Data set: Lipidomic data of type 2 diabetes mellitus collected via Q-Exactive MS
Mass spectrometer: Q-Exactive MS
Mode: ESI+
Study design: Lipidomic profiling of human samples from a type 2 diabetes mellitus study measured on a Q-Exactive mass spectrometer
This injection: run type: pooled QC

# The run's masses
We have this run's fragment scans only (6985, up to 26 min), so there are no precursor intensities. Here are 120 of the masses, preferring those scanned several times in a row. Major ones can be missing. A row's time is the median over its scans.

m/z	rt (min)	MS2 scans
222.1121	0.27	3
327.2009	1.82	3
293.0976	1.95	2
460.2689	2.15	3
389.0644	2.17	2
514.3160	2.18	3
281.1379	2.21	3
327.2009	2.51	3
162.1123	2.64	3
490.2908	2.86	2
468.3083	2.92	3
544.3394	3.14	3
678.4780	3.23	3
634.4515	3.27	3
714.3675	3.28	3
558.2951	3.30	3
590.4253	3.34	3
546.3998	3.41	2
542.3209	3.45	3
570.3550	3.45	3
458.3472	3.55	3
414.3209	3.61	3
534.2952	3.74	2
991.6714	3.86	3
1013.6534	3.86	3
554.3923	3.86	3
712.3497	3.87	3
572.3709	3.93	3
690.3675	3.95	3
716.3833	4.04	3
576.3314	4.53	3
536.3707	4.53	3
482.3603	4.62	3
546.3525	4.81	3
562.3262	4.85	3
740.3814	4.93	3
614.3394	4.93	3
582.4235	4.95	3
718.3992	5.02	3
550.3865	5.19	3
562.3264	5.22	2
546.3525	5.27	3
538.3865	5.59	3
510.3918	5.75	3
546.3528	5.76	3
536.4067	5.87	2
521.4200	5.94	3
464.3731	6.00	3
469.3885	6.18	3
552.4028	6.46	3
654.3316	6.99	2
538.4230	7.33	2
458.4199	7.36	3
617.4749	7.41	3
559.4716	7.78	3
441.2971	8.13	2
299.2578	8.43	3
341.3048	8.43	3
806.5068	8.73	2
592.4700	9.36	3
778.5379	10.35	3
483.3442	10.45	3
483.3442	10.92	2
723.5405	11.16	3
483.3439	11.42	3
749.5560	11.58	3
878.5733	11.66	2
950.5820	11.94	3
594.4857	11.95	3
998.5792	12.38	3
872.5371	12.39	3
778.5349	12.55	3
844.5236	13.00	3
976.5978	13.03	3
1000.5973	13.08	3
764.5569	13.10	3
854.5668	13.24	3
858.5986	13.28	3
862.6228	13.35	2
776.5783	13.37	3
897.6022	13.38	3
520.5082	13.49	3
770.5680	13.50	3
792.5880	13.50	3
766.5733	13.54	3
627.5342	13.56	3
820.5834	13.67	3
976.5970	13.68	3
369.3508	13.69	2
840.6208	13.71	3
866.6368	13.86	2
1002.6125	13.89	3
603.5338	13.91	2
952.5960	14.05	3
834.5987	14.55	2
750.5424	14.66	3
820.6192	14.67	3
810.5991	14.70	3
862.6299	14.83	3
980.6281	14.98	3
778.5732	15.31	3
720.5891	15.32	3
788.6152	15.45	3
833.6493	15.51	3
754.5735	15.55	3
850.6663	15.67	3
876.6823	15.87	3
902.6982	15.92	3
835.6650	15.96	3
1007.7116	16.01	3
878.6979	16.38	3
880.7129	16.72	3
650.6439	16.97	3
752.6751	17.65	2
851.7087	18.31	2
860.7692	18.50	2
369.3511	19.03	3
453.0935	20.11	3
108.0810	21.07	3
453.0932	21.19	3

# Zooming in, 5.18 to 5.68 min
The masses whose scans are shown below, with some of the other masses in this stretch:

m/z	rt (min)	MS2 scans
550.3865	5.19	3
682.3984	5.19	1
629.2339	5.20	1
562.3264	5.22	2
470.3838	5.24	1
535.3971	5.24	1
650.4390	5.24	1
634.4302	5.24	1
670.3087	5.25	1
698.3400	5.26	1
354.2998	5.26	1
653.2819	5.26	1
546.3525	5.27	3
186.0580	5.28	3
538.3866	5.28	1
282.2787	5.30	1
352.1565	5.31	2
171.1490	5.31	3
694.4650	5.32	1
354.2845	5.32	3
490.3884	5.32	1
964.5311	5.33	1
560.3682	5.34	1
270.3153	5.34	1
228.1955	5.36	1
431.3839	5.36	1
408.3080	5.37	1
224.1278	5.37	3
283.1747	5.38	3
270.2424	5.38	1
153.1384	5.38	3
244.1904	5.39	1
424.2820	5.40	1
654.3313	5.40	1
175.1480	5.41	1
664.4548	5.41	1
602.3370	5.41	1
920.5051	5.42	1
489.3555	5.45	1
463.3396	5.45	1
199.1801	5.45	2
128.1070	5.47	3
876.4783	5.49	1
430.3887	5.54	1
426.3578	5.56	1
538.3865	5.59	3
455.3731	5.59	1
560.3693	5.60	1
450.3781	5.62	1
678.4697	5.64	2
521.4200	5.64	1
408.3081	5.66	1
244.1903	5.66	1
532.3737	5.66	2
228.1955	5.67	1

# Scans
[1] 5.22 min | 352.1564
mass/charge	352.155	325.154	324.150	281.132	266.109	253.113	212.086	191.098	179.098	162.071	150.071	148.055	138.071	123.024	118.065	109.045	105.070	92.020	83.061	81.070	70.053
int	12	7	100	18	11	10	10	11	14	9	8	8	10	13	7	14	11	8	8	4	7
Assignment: Low-mass fragments fit 118.065 C8H8N+, 105.070 C8H9+, 83.061 C4H7N2+. No confident formula. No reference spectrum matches.

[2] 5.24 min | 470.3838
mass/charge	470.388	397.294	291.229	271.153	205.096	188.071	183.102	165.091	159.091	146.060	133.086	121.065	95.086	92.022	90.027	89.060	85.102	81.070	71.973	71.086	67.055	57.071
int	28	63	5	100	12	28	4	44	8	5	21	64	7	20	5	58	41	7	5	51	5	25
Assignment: C27H52NO5+; most likely C27H48O5 as [M+NH4]+. No structure assigned. This scan alone may not settle the call. Estimated probability 0.89.
Fragment ions:
  m/z 57.071 C4H9+
  m/z 67.055 C5H7+
  m/z 71.086 C5H11+
  m/z 81.070 C6H9+
  m/z 85.102 C6H13+
  m/z 95.086 C7H11+
  m/z 121.065 C8H9O+
  m/z 165.091 C10H13O2+
  m/z 183.102 C10H15O3+
  m/z 470.388 precursor

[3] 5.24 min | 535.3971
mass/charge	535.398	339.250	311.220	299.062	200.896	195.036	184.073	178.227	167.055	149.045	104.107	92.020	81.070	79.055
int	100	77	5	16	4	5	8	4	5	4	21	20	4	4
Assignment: Ion formula probably C32H55O6+. This scan alone may not settle the call.

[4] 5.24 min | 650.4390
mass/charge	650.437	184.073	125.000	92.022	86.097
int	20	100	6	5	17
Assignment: A weak lead: PC 25:1;O, C33H65NO9P, [M]+. Estimated probability 0.70.
Fragment ions:
  m/z 86.097 C5H12N+
  m/z 125.000 C2H6O4P+
  m/z 184.073 C5H15NO4P+
  m/z 650.437 precursor

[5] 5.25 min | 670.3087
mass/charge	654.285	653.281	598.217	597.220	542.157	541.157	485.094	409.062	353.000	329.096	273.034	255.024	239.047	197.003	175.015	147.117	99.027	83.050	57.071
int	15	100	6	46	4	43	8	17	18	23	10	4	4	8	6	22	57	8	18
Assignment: Low-mass fragments fit 83.050 C5H7O+. No confident formula. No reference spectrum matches.

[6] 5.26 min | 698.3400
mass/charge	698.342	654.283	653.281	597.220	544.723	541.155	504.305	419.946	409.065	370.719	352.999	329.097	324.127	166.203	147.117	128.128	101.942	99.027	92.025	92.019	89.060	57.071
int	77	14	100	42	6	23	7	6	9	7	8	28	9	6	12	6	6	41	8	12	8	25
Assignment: Low-mass fragments fit 147.117 C11H15+, 92.025 C4H2N3+, 89.060 C4H9O2+. No confident formula. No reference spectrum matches.

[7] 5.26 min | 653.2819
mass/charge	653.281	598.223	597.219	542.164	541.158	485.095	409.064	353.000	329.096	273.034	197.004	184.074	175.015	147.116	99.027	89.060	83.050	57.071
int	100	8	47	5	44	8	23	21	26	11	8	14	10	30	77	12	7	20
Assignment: Low-mass fragments fit 89.060 C4H9O2+, 83.050 C5H7O+. Commonly read as 89.060 (polyethylene glycol unit), though other structures fit. No confident formula. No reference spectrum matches.

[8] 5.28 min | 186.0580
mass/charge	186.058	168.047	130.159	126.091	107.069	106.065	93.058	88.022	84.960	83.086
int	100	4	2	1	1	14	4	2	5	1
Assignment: Ion formula probably C8H12NO2S+. Estimated probability 0.62.
Fragment ions:
  m/z 83.086 C6H11+
  m/z 88.022 C3H6NS+ loss of C5H6O2
  m/z 93.058 C6H7N+•
  m/z 106.065 C7H8N+ loss of CH4O2S
  m/z 126.091 C7H12NO+ loss of COS
  m/z 168.047 C8H10NOS+ loss of H2O
  m/z 186.058 precursor

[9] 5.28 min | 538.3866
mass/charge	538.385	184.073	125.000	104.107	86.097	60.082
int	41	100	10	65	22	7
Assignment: Lipid: LPC 19:0 (C27H56NO7P, [M+H]+). The spectrum gives chain length, not branching or attachment site.
Fragment ions:
  m/z 60.082 C3H10N+
  m/z 86.097 C5H12N+
  m/z 104.107 C5H14NO+
  m/z 125.000 C2H6O4P+
  m/z 184.073 C5H15NO4P+
  m/z 538.385 precursor

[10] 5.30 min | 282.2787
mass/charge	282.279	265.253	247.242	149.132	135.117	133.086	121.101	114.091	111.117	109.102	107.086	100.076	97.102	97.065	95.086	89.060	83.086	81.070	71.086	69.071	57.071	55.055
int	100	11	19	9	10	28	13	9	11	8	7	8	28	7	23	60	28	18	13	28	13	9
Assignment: Ion formula C18H36NO+; adduct and structure open. Estimated probability 1.00. Likely class: Fatty Acyls.
Fragment ions:
  m/z 55.055 C4H7+
  m/z 57.071 C4H9+
  m/z 69.071 C5H9+
  m/z 71.086 C5H11+
  m/z 81.070 C6H9+
  m/z 83.086 C6H11+
  m/z 95.086 C7H11+
  m/z 97.065 C6H9O+
  m/z 97.102 C7H13+
  m/z 100.076 C5H10NO+
  m/z 107.086 C8H11+
  m/z 109.102 C8H13+
  m/z 111.117 C8H15+
  m/z 114.091 C6H12NO+
  m/z 121.101 C9H13+
  m/z 135.117 C10H15+
  m/z 149.132 C11H17+
  m/z 247.242 C18H31+ loss of H2O + NH3
  m/z 265.253 C18H33O+ loss of NH3
  m/z 282.279 precursor

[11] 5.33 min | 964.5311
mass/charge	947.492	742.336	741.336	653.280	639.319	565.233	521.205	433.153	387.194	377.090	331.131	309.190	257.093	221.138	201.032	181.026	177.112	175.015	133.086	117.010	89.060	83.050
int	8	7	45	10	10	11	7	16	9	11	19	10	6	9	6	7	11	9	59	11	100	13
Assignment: Low-mass fragments fit 133.086 C6H13O3+, 89.060 C4H9O2+, 83.050 C5H7O+. Commonly read as 133.086 (polyethylene glycol unit), 89.060 (polyethylene glycol unit), though other structures fit. No confident formula. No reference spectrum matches.

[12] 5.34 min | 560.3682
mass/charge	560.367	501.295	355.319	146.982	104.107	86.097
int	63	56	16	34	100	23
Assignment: Elutes with scan 9, and together they fit one molecule, C27H56NO7P, as [M+H]+ there and [M+Na]+ here. A weak lead: LPC 19:0, C27H56NO7P, [M+Na]+. Estimated probability 0.50.
Fragment ions:
  m/z 86.097 C5H12N+
  m/z 104.107 C5H14NO+
  m/z 146.982 C2H5NaO4P+
  m/z 501.295 C24H47NaO7P+ loss of C3H9N
  m/z 560.367 precursor

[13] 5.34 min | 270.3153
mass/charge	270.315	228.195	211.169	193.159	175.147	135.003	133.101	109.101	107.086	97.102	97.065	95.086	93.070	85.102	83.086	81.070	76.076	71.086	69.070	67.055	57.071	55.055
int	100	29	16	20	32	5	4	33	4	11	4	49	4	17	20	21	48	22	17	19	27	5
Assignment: Ion formula C18H40N+; adduct and structure open.

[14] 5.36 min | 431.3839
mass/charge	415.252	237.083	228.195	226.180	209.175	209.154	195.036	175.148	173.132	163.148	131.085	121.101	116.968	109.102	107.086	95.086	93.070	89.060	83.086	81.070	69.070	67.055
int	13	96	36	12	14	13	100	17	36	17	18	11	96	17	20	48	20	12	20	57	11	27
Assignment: Low-mass fragments fit 163.148 C12H19+, 131.085 C10H11+, 121.101 C9H13+, 109.102 C8H13+, 107.086 C8H11+, 95.086 C7H11+, 93.070 C7H9+, 89.060 C4H9O2+, 83.086 C6H11+, 81.070 C6H9+, 69.070 C5H9+, 67.055 C5H7+. No confident formula. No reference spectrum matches.

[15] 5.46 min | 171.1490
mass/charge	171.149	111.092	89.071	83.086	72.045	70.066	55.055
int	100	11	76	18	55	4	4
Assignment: C9H19N2O+; most likely C9H18N2O as [M+H]+. No structure assigned. Estimated probability 0.92.
Chance of each structure for C9H18N2O [M+H]+:
  3-Cyclohexyl-1,1-dimethylurea, CN(C)C(=O)NC1CCCCC1, p=28%
  other, p=72%
Fragment ions:
  m/z 55.055 C4H7+
  m/z 70.066 C4H8N+
  m/z 72.045 C3H6NO+ loss of C6H13N
  m/z 83.086 C6H11+ loss of C3H8N2O
  m/z 89.071 C3H9N2O+ loss of C6H10
  m/z 111.092 C6H11N2+ loss of C3H8O
  m/z 171.149 precursor

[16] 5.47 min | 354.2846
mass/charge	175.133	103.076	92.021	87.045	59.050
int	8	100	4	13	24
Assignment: C17H40NO6+; most likely C17H36O6 as [M+NH4]+. No structure assigned. Estimated probability 0.95.
Chance of each structure for C17H36O6 [M+NH4]+:
  CCCCOCCOCCOCOCCOCCOCCCC, p=42%
  other, p=58%
Fragment ions:
  m/z 59.050 C3H7O+
  m/z 87.045 C4H7O2+
  m/z 103.076 C5H11O2+
  m/z 175.133 C9H19O3+

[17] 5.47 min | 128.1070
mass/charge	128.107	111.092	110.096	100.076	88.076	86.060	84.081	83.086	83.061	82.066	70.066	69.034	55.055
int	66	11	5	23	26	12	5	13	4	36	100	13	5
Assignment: Ion formula C7H14NO+; adduct and structure open. Estimated probability 0.99.
Fragment ions:
  m/z 55.055 C4H7+ loss of C3H7NO
  m/z 69.034 C4H5O+ loss of C3H9N
  m/z 70.066 C4H8N+ loss of C3H6O
  m/z 82.066 C5H8N+ loss of C2H6O
  m/z 83.086 C6H11+ loss of CH3NO
  m/z 84.081 C5H10N+ loss of C2H4O
  m/z 86.060 C4H8NO+ loss of C3H6
  m/z 88.076 C4H10NO+ loss of C3H4
  m/z 100.076 C5H10NO+ loss of C2H4
  m/z 110.096 C7H12N+ loss of H2O
  m/z 128.107 precursor

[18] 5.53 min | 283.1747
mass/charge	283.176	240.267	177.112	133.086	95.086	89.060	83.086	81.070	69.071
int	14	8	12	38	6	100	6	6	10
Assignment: Hexaethylene glycol, OCCOCCOCCOCCOCCOCCO or a close isomer (C12H26O7, [M+H]+). Estimated probability 0.91. Likely class: Organooxygen compounds.
Chance of each structure for C12H26O7 [M+H]+:
  Hexaethylene glycol, OCCOCCOCCOCCOCCOCCO, p=46%
  other, p=54%
Fragment ions:
  m/z 69.071 C5H9+
  m/z 81.070 C6H9+
  m/z 83.086 C6H11+
  m/z 89.060 C4H9O2+
  m/z 95.086 C7H11+
  m/z 133.086 C6H13O3+
  m/z 177.112 C8H17O4+
  m/z 283.176 precursor

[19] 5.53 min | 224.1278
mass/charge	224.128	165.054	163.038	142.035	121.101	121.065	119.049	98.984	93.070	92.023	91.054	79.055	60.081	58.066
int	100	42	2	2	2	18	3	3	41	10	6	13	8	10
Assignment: Ion formula C12H18NO3+; adduct and structure open. Estimated probability 1.00.
Chance of each structure for C12H18NO3 [M]+:
  tyrosine betaine, C[N+](C)(C)C(Cc1ccc(O)cc1)C(=O)O, p=10%
  C[N+](C)(C)CC(OC(=O)O)c1ccccc1 (in silico), p=5%
  other, p=85%
Fragment ions:
  m/z 58.066 C3H8N+
  m/z 60.081 C3H10N+
  m/z 79.055 C6H7+
  m/z 91.054 C7H7+
  m/z 93.070 C7H9+
  m/z 119.049 C8H7O+
  m/z 121.065 C8H9O+
  m/z 121.101 C9H13+
  m/z 165.054 C9H9O3+ loss of C3H9N
  m/z 224.128 precursor

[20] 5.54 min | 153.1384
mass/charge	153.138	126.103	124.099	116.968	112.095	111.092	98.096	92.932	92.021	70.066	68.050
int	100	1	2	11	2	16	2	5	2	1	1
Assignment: Ion formula C9H17N2+; adduct and structure open. Estimated probability 0.99.
Fragment ions:
  m/z 68.050 C4H6N+ loss of C5H11N
  m/z 70.066 C4H8N+ loss of C5H9N
  m/z 98.096 C6H12N+ loss of C3H5N
  m/z 111.092 C6H11N2+ loss of C3H6
  m/z 153.138 precursor

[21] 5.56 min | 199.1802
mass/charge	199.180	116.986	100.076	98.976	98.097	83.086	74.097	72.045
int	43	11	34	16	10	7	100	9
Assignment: C11H23N2O+; most likely C11H22N2O as [M+H]+. No structure assigned. Estimated probability 0.97.
Chance of each structure for C11H22N2O [M+H]+:
  3-cyclohexyl-1,1-diethylurea, CCN(CC)C(=O)NC1CCCCC1, p=14%
  other, p=86%
Fragment ions:
  m/z 72.045 C3H6NO+
  m/z 74.097 C4H12N+
  m/z 83.086 C6H11+
  m/z 98.097 C6H12N+
  m/z 100.076 C5H10NO+ loss of C6H13N
  m/z 199.180 precursor

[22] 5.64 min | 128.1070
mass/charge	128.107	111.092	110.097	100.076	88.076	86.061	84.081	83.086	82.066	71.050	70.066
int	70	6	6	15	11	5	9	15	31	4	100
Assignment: Ion formula C7H14NO+; adduct and structure open. Estimated probability 0.98.
Fragment ions:
  m/z 70.066 C4H8N+ loss of C3H6O
  m/z 71.050 C4H7O+ loss of C3H7N
  m/z 82.066 C5H8N+ loss of C2H6O
  m/z 83.086 C6H11+ loss of CH3NO
  m/z 84.081 C5H10N+ loss of C2H4O
  m/z 86.061 C4H8NO+ loss of C3H6
  m/z 88.076 C4H10NO+ loss of C3H4
  m/z 100.076 C5H10NO+ loss of C2H4
  m/z 110.097 C7H12N+ loss of H2O
  m/z 128.107 precursor

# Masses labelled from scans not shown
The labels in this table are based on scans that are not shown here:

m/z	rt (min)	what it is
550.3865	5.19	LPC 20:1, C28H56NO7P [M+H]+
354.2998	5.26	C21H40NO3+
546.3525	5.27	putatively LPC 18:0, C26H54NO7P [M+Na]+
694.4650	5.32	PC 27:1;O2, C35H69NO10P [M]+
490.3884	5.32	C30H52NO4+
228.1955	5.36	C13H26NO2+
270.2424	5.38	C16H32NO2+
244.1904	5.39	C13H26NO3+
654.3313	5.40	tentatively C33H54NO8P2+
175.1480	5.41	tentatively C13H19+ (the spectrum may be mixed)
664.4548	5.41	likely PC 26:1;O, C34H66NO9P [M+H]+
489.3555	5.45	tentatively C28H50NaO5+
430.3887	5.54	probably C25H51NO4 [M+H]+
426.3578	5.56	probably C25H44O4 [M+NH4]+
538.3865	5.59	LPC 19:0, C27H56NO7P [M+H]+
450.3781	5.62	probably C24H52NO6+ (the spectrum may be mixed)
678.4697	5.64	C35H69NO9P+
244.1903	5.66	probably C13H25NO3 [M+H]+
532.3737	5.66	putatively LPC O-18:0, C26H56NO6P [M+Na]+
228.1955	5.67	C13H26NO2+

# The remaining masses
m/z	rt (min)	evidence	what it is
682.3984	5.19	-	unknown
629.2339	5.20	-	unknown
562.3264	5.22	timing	probably [M+K]+ of the molecule that gives 546.3525 (putatively LPC 18:0)
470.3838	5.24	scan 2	probably C27H48O5 [M+NH4]+
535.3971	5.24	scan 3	tentatively C32H55O6+
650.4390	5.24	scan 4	tentatively PC 25:1;O, C33H65NO9P [M]+
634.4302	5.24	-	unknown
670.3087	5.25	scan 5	unknown
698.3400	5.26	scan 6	unknown
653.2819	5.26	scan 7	unknown
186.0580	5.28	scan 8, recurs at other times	tentatively C8H12NO2S+ (perhaps background, or a peak's tail)
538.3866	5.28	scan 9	LPC 19:0, C27H56NO7P [M+H]+
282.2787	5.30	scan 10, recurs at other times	C18H36NO+ (perhaps background, or a peak's tail)
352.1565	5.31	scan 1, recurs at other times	unknown (perhaps background, or a peak's tail)
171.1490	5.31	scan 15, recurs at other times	probably C9H18N2O [M+H]+ (perhaps background, or a peak's tail)
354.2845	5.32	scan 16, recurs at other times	probably C17H36O6 [M+NH4]+ (perhaps background, or a peak's tail)
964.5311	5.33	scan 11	unknown
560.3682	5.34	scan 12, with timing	probably [M+Na]+ of the molecule that gives 538.3866 (LPC 19:0)
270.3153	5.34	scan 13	probably C18H40N+
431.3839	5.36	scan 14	unknown
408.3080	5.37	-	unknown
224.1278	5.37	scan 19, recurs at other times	C12H18NO3+ (perhaps background, or a peak's tail)
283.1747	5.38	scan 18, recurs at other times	Hexaethylene glycol or an isomer, C12H26O7 [M+H]+, usually a lab contaminant (perhaps background, or a peak's tail)
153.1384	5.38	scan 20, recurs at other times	C9H17N2+ (perhaps background, or a peak's tail)
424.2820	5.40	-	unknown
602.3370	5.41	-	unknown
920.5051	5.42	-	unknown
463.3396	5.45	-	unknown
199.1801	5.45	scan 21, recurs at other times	probably C11H22N2O [M+H]+ (perhaps background, or a peak's tail)
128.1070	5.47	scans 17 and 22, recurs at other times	C7H14NO+ (perhaps background, or a peak's tail)
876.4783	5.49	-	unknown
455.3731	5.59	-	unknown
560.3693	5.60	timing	probably [M+Na]+ of the molecule that gives 538.3865 (LPC 19:0)
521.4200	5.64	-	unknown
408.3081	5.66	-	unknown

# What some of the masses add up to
- At 5.27 min, 2 masses probably come from one molecule, putatively LPC 18:0 (C26H54NO7P): 546.3525 [M+Na]+ and 562.3264 [M+K]+.
- At 5.28 min, 2 masses probably come from one molecule, LPC 19:0 (C27H56NO7P): 538.3866 [M+H]+ and 560.3682 [M+Na]+.
- At 5.59 min, 2 masses probably come from one molecule, LPC 19:0 (C27H56NO7P): 538.3865 [M+H]+ and 560.3693 [M+Na]+.